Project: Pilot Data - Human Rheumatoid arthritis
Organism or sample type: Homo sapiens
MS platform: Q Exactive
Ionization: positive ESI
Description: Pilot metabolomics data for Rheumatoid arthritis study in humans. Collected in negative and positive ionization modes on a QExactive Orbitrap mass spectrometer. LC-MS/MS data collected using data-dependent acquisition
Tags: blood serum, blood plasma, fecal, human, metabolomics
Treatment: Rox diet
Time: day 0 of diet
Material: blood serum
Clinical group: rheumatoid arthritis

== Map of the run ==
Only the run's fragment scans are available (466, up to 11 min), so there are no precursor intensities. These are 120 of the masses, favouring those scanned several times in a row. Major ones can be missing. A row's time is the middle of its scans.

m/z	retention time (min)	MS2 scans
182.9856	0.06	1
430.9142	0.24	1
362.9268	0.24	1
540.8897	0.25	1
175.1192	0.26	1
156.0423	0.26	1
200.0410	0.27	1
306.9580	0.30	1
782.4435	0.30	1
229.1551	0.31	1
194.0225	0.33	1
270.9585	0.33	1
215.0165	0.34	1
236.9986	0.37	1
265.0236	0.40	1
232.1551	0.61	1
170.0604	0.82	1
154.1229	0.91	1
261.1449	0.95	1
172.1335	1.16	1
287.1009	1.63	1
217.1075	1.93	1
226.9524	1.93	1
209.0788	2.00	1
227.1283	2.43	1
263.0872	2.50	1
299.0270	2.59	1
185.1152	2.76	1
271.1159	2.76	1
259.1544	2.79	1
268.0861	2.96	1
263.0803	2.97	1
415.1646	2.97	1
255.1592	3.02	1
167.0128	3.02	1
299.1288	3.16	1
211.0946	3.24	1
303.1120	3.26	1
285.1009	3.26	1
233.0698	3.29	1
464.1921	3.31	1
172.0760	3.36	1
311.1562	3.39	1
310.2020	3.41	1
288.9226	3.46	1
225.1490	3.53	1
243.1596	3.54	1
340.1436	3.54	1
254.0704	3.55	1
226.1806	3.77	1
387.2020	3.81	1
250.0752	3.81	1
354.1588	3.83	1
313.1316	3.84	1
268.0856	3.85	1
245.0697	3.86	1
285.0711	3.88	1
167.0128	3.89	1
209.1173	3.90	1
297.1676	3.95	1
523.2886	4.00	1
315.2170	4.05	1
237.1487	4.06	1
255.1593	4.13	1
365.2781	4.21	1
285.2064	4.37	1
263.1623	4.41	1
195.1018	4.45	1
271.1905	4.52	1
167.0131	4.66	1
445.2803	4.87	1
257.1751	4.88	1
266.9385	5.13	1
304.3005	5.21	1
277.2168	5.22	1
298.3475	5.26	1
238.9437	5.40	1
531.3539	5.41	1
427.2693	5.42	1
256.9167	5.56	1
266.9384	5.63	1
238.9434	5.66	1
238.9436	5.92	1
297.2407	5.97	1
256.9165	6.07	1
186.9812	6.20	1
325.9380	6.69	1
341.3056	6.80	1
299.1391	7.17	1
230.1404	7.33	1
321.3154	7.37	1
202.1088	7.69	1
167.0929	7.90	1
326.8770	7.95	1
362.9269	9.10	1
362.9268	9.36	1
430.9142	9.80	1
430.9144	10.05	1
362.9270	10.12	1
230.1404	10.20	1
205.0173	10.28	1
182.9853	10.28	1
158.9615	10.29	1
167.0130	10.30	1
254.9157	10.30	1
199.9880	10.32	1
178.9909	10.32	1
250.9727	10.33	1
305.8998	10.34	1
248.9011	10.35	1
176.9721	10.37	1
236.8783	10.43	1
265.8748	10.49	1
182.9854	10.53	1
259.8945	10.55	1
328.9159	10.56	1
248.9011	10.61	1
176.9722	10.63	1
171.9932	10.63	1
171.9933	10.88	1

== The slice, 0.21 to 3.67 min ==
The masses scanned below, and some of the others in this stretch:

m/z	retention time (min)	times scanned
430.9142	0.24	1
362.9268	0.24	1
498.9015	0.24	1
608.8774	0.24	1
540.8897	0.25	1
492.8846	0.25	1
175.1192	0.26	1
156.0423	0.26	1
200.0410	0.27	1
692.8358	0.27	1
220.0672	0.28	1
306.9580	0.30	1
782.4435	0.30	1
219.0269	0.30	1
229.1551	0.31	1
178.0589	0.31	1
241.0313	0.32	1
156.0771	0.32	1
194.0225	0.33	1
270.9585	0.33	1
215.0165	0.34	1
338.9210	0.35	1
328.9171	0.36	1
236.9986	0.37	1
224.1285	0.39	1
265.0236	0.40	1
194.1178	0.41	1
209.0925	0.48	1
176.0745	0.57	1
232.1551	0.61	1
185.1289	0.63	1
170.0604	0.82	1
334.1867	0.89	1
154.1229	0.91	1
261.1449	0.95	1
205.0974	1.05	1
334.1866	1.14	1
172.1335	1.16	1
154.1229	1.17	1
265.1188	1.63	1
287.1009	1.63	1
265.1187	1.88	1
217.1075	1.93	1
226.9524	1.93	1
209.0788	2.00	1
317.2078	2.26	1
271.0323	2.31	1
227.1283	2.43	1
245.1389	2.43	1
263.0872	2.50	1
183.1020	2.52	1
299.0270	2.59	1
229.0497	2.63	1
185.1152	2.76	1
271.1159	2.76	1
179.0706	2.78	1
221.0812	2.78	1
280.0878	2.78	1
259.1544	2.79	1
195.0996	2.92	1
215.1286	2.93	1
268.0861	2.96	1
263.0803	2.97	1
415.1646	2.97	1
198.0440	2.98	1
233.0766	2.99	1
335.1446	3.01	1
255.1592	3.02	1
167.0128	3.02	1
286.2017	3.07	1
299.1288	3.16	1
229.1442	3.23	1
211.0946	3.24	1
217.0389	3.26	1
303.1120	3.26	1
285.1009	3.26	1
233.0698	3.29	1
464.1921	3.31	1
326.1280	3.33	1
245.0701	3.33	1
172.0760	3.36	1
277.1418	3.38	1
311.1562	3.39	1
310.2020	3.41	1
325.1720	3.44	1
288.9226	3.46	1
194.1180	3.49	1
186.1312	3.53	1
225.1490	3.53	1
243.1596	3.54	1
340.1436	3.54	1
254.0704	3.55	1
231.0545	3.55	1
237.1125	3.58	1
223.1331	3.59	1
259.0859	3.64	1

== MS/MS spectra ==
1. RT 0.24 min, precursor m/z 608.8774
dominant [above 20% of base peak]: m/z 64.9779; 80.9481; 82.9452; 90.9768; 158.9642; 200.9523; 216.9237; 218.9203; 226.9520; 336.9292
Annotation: Reads as inorganic or metal-containing ion.

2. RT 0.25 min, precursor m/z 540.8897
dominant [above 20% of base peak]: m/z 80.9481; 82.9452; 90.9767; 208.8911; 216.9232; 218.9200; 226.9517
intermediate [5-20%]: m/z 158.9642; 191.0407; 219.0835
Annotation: Reads as inorganic or metal-containing ion.

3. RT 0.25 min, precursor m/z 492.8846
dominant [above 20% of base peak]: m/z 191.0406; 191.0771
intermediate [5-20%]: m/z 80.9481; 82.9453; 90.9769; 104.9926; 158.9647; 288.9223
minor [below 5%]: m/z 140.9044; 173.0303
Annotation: Reads as inorganic or metal-containing ion. This scan alone may not settle the call.

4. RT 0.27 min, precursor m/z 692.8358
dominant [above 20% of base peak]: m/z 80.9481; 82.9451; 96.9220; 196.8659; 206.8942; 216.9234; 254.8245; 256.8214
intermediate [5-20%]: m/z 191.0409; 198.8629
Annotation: Reads as inorganic or metal-containing ion.

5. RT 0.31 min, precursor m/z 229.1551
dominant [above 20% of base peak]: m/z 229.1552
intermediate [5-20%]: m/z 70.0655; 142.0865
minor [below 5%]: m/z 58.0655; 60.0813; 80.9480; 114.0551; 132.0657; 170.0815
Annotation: Ion formula C11H21N2O3+; adduct and structure open. Likely class: Carboxylic acids and derivatives.
Peak formulas, by exact mass:
  m/z 58.0655 C3H8N+
  m/z 60.0813 C3H10N+
  m/z 70.0655 C4H8N+
  m/z 114.0551 C5H8NO2+
  m/z 132.0657 C5H10NO3+
  m/z 142.0865 C7H12NO2+
  m/z 170.0815 C8H12NO3+
  m/z 229.1552 C11H21N2O3+ (precursor)

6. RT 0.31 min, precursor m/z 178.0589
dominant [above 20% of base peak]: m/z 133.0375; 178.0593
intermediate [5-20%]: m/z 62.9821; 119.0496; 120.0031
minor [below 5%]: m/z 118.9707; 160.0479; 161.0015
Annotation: histidine, NC(Cc1c[nH]cn1)C(=O)O; C6H9N3O2, [M+Na]+. No standard was run.

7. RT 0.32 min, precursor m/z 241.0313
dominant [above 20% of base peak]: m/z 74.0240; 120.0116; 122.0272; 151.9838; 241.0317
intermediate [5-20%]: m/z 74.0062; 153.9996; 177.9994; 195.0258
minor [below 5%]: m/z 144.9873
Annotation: C6H12N2O4S2, seen as [M+H]+. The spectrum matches Cystine, C(=O)(O)C(N)CSSCC(N)C(=O)O (MSI level 2).
Peak formulas, by exact mass:
  m/z 74.0062 C2H4NS+
  m/z 74.0240 C2H4NO2+
  m/z 120.0116 C3H6NO2S+
  m/z 122.0272 C3H8NO2S+
  m/z 151.9838 C3H6NO2S2+
  m/z 153.9996 C3H8NO2S2+
  m/z 177.9994 C5H8NO2S2+
  m/z 195.0258 C5H11N2O2S2+
  m/z 241.0317 C6H13N2O4S2+ (precursor)

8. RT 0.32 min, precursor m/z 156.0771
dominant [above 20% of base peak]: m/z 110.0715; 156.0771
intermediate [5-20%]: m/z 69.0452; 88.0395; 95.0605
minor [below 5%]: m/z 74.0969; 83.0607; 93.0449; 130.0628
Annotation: Comes out with scan 6, and together they fit one molecule, C6H9N3O2, as [M+Na]+ there and [M+H]+ here. The ion is then C6H10N3O2+.
Peak formulas, by exact mass:
  m/z 69.0452 C3H5N2+
  m/z 88.0395 C3H6NO2+
  m/z 95.0605 C5H7N2+
  m/z 110.0715 C5H8N3+
  m/z 156.0771 C6H10N3O2+ (precursor)

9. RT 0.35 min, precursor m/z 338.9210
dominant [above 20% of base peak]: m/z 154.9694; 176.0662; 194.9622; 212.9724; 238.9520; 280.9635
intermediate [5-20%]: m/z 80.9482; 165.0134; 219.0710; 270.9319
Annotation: Reads as inorganic or metal-containing ion.

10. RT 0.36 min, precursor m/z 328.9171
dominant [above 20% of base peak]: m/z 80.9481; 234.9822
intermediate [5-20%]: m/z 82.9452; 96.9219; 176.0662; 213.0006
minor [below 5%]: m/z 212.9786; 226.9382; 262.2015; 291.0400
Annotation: Reads as inorganic or metal-containing ion.

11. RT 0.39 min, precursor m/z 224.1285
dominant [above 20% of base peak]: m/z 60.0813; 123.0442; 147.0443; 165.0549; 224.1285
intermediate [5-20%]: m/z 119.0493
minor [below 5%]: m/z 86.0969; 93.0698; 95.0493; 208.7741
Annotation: Ion formula C12H18NO3+; adduct and structure open. Likely class: Carboxylic acids and derivatives.
Peak formulas, by exact mass:
  m/z 60.0813 C3H10N+
  m/z 119.0493 C8H7O+
  m/z 123.0442 C7H7O2+
  m/z 147.0443 C9H7O2+
  m/z 165.0549 C9H9O3+
  m/z 224.1285 C12H18NO3+ (precursor)

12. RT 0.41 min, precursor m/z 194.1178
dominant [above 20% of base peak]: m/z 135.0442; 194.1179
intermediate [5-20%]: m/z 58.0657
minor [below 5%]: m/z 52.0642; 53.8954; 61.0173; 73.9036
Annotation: Likely formula C11H15NO2 ([M+H]+, ion C11H16NO2+).
Possible structures for C11H15NO2 [M+H]+ (probability):
  1,3-Benzodioxolylbutanamine, CCC(N)Cc1ccc2c(c1)OCO2, p=0.16
  3-[[ethyl(methyl)amino]methyl]benzoic acid, CCN(C)Cc1cccc(C(=O)O)c1, p=0.04
  CNC(C)Cc1cccc(C(=O)O)c1 (in silico), p=0.03
  something else, p=0.77
Peak formulas, by exact mass:
  m/z 58.0657 C3H8N+
  m/z 135.0442 C8H7O2+
  m/z 194.1179 C11H16NO2+ (precursor)

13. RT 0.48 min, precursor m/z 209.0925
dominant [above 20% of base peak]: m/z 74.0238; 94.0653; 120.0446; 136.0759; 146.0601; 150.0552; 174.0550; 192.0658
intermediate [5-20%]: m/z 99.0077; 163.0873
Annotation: Neutral formula C10H12N2O3 ([M+H]+); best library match Kynurenine, SMILES Nc1ccccc1C(=O)CC(N)C(=O)O. Isomers are not excluded.
Peak formulas, by exact mass:
  m/z 74.0238 C2H4NO2+
  m/z 94.0653 C6H8N+ (piece *c1ccccc1N)
  m/z 99.0077 C4H3O3+
  m/z 120.0446 C7H6NO+ (piece *C(=O)c1ccccc1N)
  m/z 136.0759 C8H10NO+ (piece *CC(=O)c1ccccc1N)
  m/z 146.0601 C9H8NO+
  m/z 150.0552 C8H8NO2+
  m/z 163.0873 C9H11N2O+
  m/z 174.0550 C10H8NO2+
  m/z 192.0658 C10H10NO3+

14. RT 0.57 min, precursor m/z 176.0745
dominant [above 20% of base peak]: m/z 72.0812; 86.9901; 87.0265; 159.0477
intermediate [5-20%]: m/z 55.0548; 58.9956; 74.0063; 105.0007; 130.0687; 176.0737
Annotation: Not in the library, but it fragments like S-allyl-L-cysteine (C=CCSCC(N)C(=O)O) offset by +14.0157 = +CH2. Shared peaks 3, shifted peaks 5. Ion C7H14NO2S+, neutral C7H13NO2S. The link is tentative.
Peak formulas, by exact mass:
  m/z 55.0548 C4H7+
  m/z 58.9956 C2H3S+
  m/z 74.0063 C2H4NS+
  m/z 86.9901 C3H3OS+
  m/z 87.0265 C4H7S+
  m/z 130.0687 C6H12NS+
  m/z 159.0477 C7H11O2S+
  m/z 176.0737 C7H14NO2S+ (precursor)

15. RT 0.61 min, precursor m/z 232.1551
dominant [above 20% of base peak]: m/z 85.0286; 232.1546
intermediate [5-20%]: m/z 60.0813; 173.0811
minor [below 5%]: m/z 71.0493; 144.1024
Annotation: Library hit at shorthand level: CAR 4:0 | C11H22NO4 | [M]+.
Peak formulas, by exact mass:
  m/z 60.0813 C3H10N+
  m/z 71.0493 C4H7O+
  m/z 85.0286 C4H5O2+
  m/z 144.1024 C7H14NO2+
  m/z 173.0811 C8H13O4+
  m/z 232.1546 C11H22NO4+ (precursor)

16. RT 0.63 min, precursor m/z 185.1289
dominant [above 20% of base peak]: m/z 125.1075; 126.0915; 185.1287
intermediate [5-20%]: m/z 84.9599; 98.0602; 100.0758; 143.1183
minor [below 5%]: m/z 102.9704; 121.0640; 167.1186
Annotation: Ion formula C9H17N2O2+; adduct and structure open.
Peak formulas, by exact mass:
  m/z 98.0602 C5H8NO+
  m/z 100.0758 C5H10NO+
  m/z 125.1075 C7H13N2+
  m/z 126.0915 C7H12NO+
  m/z 143.1183 C7H15N2O+
  m/z 185.1287 C9H17N2O2+ (precursor)

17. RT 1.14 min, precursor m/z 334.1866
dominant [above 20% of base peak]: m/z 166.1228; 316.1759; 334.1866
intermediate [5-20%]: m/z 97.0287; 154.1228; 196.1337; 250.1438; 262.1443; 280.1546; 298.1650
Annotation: Likely formula C15H27NO7 ([M+H]+, ion C15H28NO7+).
Peak formulas, by exact mass:
  m/z 97.0287 C5H5O2+
  m/z 154.1228 C9H16NO+
  m/z 166.1228 C10H16NO+
  m/z 196.1337 C11H18NO2+
  m/z 250.1438 C14H20NO3+
  m/z 262.1443 C15H20NO3+
  m/z 280.1546 C15H22NO4+
  m/z 298.1650 C15H24NO5+
  m/z 316.1759 C15H26NO6+
  m/z 334.1866 C15H28NO7+ (precursor)

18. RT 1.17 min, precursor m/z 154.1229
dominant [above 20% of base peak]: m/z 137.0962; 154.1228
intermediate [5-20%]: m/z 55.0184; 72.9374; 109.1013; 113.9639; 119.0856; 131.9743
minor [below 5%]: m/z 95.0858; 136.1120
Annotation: Likely gabapentin, NCC1(CC(=O)O)CCCCC1 (C9H17NO2, [M+H-H2O]+).
Possible structures for C9H17NO2 [M+H-H2O]+ (probability):
  gabapentin, NCC1(CC(=O)O)CCCCC1, p=0.79
  something else, p=0.21
Peak formulas, by exact mass:
  m/z 55.0184 C3H3O+
  m/z 95.0858 C7H11+
  m/z 109.1013 C8H13+
  m/z 119.0856 C9H11+
  m/z 136.1120 C9H14N+
  m/z 137.0962 C9H13O+
  m/z 154.1228 C9H16NO+ (precursor)

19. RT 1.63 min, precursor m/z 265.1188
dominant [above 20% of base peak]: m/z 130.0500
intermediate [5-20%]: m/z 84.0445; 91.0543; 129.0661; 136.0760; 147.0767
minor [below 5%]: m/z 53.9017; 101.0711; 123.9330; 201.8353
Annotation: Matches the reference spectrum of Phenylacetylglutamine. Formula C13H16N2O4, ion [M+H]+, structure c1(CC(O)=NC(CCC(=N)O)C(=O)O)ccccc1.
Peak formulas, by exact mass:
  m/z 84.0445 C4H6NO+
  m/z 91.0543 C7H7+ benzyl/tropylium
  m/z 101.0711 C4H9N2O+
  m/z 129.0661 C5H9N2O2+
  m/z 130.0500 C5H8NO3+ (piece *C(CCC(=N)O)C(=O)O)
  m/z 136.0760 C8H10NO+ (piece *N=C(O)Cc1ccccc1)
  m/z 147.0767 C5H11N2O3+

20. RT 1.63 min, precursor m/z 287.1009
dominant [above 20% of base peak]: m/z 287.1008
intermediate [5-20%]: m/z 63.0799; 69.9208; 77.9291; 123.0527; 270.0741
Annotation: Elutes with scan 19, and the two masses fit one molecule, C13H16N2O4, as [M+H]+ there and [M+Na]+ here. That would make the ion C13H16N2NaO4+.
Peak formulas, by exact mass:
  m/z 123.0527 C4H8N2NaO+
  m/z 270.0741 C13H13NNaO4+
  m/z 287.1008 C13H16N2NaO4+ (precursor)

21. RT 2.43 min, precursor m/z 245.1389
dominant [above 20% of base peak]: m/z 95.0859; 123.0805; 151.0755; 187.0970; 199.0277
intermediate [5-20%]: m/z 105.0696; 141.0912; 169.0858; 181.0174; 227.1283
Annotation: Likely formula C12H20O5 ([M+H]+, ion C12H21O5+).
Peak formulas, by exact mass:
  m/z 95.0859 C7H11+
  m/z 105.0696 C8H9+
  m/z 123.0805 C8H11O+
  m/z 141.0912 C8H13O2+
  m/z 151.0755 C9H11O2+
  m/z 169.0858 C9H13O3+
  m/z 187.0970 C9H15O4+
  m/z 227.1283 C12H19O4+

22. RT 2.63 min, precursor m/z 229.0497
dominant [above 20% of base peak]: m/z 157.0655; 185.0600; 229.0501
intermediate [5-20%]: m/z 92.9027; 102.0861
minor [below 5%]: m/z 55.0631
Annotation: Likely formula C13H8O4 ([M+H]+, ion C13H9O4+).
Possible structures for C13H8O4 [M+H]+ (probability):
  Urolithin, O=c1oc2cc(O)ccc2c2ccc(O)cc12, p=0.32
  benzo[f][2]benzofuran-4-yl hydrogen carbonate, O=C(O)Oc1c2ccccc2cc2cocc12, p=0.03
  something else, p=0.65
Peak formulas, by exact mass:
  m/z 157.0655 C11H9O+
  m/z 185.0600 C12H9O2+
  m/z 229.0501 C13H9O4+ (precursor)

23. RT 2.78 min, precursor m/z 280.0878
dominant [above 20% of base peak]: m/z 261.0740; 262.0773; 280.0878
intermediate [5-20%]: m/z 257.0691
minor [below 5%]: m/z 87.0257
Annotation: Ion formula C12H16NaO6+; adduct and structure open. The selected precursor is its M+1 isotope peak.

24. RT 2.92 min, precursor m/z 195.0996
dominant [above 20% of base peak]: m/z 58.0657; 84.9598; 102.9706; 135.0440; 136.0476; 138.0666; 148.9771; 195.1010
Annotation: Low-mass fragments fit 138.0666 C6H8N3O+, 58.0657 C3H8N+. Formula: undetermined. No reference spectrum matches.

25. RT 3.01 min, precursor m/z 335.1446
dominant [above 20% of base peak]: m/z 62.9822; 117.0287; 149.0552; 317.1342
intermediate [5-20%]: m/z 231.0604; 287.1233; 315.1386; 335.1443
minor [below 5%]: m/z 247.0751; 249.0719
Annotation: Mass differences fit H2O to 317.1342, HF to 315.1386. Formula: undetermined. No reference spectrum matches.

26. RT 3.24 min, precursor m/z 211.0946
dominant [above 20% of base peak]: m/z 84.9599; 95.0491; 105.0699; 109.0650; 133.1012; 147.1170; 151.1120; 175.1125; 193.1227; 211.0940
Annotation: Tentative composition C9H16NaO4+. This spectrum alone may not be enough to confirm it.

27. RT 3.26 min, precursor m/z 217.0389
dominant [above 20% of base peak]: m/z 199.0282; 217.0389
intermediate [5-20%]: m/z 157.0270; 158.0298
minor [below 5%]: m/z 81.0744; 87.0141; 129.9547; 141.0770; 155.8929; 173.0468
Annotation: Mass differences fit H2O to 199.0282. Low-mass fragments fit 141.0770 C5H9N4O+. Formula candidates: C5H15O5P2+ 0.30; C6H9N4O3S+ 0.09. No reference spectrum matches.

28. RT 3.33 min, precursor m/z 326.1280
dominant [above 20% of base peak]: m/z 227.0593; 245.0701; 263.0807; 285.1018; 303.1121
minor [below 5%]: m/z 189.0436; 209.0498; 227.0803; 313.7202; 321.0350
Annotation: Reads as metal adduct ion.

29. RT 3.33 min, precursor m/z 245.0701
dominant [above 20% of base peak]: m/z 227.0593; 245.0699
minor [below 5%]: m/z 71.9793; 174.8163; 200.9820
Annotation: Reads as metal adduct ion. This scan alone may not settle the call.

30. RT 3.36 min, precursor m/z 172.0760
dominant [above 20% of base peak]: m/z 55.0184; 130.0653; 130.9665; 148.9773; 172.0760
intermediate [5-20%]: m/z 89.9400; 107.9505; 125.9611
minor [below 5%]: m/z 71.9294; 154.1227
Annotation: [M+H-H2O]+ of C11H11NO2; best candidate, uncertain: Indole-3-propionic acid, O=C(O)CCc1c[nH]c2ccccc12.

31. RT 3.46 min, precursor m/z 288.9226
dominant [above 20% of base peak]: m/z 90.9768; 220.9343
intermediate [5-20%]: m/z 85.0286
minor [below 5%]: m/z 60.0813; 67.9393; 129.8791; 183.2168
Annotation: Reads as inorganic or metal-containing ion.

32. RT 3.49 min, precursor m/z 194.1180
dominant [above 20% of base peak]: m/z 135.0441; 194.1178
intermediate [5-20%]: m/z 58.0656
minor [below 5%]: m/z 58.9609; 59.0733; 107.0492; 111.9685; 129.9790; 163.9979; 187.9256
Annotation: [M]+ of C11H16NO2; best candidate, uncertain: (4-carboxyphenyl)methyl-trimethylazanium, C[N+](C)(C)Cc1ccc(C(=O)O)cc1.
Possible structures for C11H16NO2 [M]+ (probability):
  (4-carboxyphenyl)methyl-trimethylazanium, C[N+](C)(C)Cc1ccc(C(=O)O)cc1, p=0.58
  (3-carboxyphenyl)methyl-trimethylazanium, C[N+](C)(C)Cc1cccc(C(=O)O)c1, p=0.06
  something else, p=0.36
Peak formulas, by exact mass:
  m/z 58.0656 C3H8N+
  m/z 107.0492 C7H7O+
  m/z 135.0441 C8H7O2+
  m/z 194.1178 C11H16NO2+ (precursor)

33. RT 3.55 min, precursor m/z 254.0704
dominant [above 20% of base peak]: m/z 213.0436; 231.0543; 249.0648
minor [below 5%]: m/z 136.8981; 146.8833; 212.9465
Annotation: Reads as metal adduct ion.

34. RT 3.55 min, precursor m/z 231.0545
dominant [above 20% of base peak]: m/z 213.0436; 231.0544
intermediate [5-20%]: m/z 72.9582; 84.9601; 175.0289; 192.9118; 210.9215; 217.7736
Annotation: Reads as metal adduct ion. This scan alone may not settle the call.

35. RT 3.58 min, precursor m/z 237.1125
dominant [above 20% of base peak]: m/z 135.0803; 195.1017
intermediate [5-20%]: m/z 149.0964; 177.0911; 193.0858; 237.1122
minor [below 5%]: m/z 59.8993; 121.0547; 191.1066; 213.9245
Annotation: Likely formula C13H16O4 ([M+H]+, ion C13H17O4+).
Peak formulas, by exact mass:
  m/z 135.0803 C9H11O+
  m/z 149.0964 C10H13O+
  m/z 177.0911 C11H13O2+
  m/z 191.1066 C12H15O2+
  m/z 193.0858 C11H13O3+
  m/z 195.1017 C11H15O3+
  m/z 237.1122 C13H17O4+ (precursor)

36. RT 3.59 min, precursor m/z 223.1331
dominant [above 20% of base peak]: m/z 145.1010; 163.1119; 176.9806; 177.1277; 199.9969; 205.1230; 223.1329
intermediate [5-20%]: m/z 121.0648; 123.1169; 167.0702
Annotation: Ion formula C13H19O3+; adduct and structure open.
Peak formulas, by exact mass:
  m/z 121.0648 C8H9O+
  m/z 123.1169 C9H15+
  m/z 145.1010 C11H13+
  m/z 163.1119 C11H15O+
  m/z 167.0702 C9H11O3+
  m/z 177.1277 C12H17O+
  m/z 205.1230 C13H17O2+
  m/z 223.1329 C13H19O3+ (precursor)

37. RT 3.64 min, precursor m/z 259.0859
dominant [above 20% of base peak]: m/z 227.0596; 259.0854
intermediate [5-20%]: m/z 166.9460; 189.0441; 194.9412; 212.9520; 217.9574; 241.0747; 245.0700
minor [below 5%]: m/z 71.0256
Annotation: Mass differences fit H2O to 241.0747, CH4O to 227.0596. Formula: undetermined. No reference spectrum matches.

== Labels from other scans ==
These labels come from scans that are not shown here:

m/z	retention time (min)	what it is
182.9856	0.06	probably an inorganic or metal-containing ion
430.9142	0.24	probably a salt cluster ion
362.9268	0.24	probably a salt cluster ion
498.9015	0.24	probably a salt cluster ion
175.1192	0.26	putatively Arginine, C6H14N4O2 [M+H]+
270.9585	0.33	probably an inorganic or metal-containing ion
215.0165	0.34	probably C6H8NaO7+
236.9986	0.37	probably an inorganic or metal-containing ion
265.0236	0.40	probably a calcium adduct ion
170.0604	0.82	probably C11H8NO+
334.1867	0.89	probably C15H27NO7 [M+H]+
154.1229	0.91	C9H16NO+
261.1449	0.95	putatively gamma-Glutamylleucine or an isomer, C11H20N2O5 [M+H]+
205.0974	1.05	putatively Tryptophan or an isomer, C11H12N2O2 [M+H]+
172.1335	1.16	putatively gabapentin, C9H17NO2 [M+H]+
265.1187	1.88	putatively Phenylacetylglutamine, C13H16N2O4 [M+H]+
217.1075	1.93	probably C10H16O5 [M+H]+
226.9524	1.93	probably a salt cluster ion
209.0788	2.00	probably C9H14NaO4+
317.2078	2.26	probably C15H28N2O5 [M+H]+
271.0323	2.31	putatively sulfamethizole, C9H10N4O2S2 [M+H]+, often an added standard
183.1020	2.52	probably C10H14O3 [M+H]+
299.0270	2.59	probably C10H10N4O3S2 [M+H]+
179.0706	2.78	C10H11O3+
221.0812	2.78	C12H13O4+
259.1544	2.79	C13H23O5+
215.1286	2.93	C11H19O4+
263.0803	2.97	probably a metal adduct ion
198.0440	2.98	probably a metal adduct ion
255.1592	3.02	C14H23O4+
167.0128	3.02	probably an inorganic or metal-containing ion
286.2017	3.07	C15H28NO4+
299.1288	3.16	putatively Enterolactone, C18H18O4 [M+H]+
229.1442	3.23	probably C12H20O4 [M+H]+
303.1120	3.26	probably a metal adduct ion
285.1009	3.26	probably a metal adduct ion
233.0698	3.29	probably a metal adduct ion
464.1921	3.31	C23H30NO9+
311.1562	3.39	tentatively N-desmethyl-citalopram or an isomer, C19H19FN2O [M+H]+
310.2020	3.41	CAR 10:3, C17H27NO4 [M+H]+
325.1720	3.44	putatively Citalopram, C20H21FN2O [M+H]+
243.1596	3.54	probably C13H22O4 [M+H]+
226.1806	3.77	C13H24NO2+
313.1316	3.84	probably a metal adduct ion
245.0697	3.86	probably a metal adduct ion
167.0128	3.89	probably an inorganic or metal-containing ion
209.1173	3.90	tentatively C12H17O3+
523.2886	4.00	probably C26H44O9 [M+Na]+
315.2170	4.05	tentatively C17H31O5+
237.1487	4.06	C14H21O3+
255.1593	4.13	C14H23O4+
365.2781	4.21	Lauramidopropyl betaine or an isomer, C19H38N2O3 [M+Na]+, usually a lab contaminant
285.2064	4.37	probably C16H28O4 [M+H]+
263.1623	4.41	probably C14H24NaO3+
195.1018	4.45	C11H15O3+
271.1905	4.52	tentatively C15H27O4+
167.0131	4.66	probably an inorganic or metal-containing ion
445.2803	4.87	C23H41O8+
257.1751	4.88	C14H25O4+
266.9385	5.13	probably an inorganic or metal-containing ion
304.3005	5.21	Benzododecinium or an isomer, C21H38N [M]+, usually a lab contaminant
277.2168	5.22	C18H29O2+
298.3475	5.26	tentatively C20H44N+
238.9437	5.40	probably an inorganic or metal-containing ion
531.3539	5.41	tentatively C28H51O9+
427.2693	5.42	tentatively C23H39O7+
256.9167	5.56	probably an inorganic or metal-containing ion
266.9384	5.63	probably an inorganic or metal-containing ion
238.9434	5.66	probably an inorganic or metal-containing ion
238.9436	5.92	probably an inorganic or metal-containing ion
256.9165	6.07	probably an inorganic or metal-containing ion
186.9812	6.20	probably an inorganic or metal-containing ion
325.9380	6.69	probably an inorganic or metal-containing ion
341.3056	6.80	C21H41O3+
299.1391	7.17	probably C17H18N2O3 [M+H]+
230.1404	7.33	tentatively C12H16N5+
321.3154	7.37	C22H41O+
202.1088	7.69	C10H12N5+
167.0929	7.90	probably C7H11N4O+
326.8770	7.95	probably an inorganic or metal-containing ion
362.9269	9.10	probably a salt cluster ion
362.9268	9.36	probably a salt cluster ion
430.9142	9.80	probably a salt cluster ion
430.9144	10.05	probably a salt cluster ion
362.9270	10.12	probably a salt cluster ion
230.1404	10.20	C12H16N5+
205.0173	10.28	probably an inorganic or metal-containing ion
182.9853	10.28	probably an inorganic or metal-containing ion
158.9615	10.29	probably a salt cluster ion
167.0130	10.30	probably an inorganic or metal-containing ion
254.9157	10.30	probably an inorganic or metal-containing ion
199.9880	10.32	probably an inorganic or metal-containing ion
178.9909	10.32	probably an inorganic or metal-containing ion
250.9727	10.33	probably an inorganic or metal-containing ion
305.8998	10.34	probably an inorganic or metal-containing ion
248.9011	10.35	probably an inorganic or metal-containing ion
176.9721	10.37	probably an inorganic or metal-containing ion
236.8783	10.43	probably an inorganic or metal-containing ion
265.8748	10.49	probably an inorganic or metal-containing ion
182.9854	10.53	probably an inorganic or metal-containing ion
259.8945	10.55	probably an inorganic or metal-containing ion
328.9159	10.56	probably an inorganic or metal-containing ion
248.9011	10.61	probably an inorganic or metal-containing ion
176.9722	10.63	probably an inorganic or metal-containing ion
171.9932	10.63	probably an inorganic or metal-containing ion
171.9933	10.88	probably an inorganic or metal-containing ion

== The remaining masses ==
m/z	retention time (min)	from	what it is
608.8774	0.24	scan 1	probably an inorganic or metal-containing ion
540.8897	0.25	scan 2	probably an inorganic or metal-containing ion
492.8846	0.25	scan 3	probably an inorganic or metal-containing ion
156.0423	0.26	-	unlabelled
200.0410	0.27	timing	probably [M+2Na-H]+ of the molecule that gives 178.0589 (likely histidine)
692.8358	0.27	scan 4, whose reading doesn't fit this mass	unlabelled
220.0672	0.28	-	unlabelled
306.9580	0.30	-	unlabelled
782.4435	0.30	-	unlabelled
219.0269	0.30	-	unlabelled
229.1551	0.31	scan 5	C11H21N2O3+
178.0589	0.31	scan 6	likely histidine, C6H9N3O2 [M+Na]+
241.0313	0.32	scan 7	putatively Cystine, C6H12N2O4S2 [M+H]+
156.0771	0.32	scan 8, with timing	probably [M+H]+ of the molecule that gives 178.0589 (likely histidine)
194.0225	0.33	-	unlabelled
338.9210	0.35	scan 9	probably an inorganic or metal-containing ion
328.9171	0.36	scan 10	probably an inorganic or metal-containing ion
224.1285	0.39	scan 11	C12H18NO3+
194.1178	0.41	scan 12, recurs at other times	probably C11H15NO2 [M+H]+ (perhaps background, or a peak's tail)
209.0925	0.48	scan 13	putatively Kynurenine, C10H12N2O3 [M+H]+
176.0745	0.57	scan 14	C7H14NO2S+
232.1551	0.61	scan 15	putatively CAR 4:0, C11H22NO4 [M]+
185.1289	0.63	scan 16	C9H17N2O2+
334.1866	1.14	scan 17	probably C15H27NO7 [M+H]+
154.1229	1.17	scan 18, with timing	probably [M+H-H2O]+ of the molecule that gives 172.1335 (putatively gabapentin)
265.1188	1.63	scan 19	putatively Phenylacetylglutamine, C13H16N2O4 [M+H]+
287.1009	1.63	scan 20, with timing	probably [M+Na]+ of the molecule that gives 265.1188 (putatively Phenylacetylglutamine)
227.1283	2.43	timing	probably [M+H-H2O]+ of the molecule that gives 245.1389 (C12H20O5)
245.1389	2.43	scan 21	probably C12H20O5 [M+H]+
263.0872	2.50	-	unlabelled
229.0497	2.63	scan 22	probably C13H8O4 [M+H]+
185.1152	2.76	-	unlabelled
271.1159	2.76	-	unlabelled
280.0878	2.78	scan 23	perhaps an isotope peak of C12H16NaO6+
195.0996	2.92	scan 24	unlabelled
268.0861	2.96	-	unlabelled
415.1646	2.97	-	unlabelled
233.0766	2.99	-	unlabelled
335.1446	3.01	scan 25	unlabelled
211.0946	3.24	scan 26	tentatively C9H16NaO4+
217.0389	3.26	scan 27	unlabelled
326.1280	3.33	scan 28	probably a metal adduct ion
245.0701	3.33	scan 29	probably a metal adduct ion
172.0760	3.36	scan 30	tentatively Indole-3-propionic acid, C11H11NO2 [M+H-H2O]+
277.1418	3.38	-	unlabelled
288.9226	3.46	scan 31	probably an inorganic or metal-containing ion
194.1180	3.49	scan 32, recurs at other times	tentatively (4-carboxyphenyl)methyl-trimethylazanium, C11H16NO2 [M]+, usually a lab contaminant (perhaps background, or a peak's tail)
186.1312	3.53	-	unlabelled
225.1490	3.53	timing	probably [M+H-H2O]+ of the molecule that gives 243.1596 (C13H22O4)
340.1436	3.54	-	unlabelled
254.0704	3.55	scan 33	probably a metal adduct ion
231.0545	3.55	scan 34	probably a metal adduct ion
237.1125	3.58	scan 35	probably C13H16O4 [M+H]+
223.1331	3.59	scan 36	C13H19O3+
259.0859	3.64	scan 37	unlabelled
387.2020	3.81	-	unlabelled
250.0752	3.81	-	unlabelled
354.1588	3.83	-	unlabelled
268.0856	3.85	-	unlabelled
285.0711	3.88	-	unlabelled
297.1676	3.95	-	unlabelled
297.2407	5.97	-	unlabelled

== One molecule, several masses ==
- At 0.31 min, 3 masses probably come from one molecule, likely histidine (C6H9N3O2): 178.0589 [M+Na]+, 156.0771 [M+H]+ and 200.0410 [M+2Na-H]+.
- At 1.16 min, 2 masses probably come from one molecule, putatively gabapentin (C9H17NO2): 172.1335 [M+H]+ and 154.1229 [M+H-H2O]+.
- At 1.63 min, 2 masses probably come from one molecule, putatively Phenylacetylglutamine (C13H16N2O4): 265.1188 [M+H]+ and 287.1009 [M+Na]+.
- At 2.43 min, 2 masses probably come from one molecule, C12H20O5: 245.1389 [M+H]+ and 227.1283 [M+H-H2O]+.
- At 3.54 min, 2 masses probably come from one molecule, C13H22O4: 243.1596 [M+H]+ and 225.1490 [M+H-H2O]+.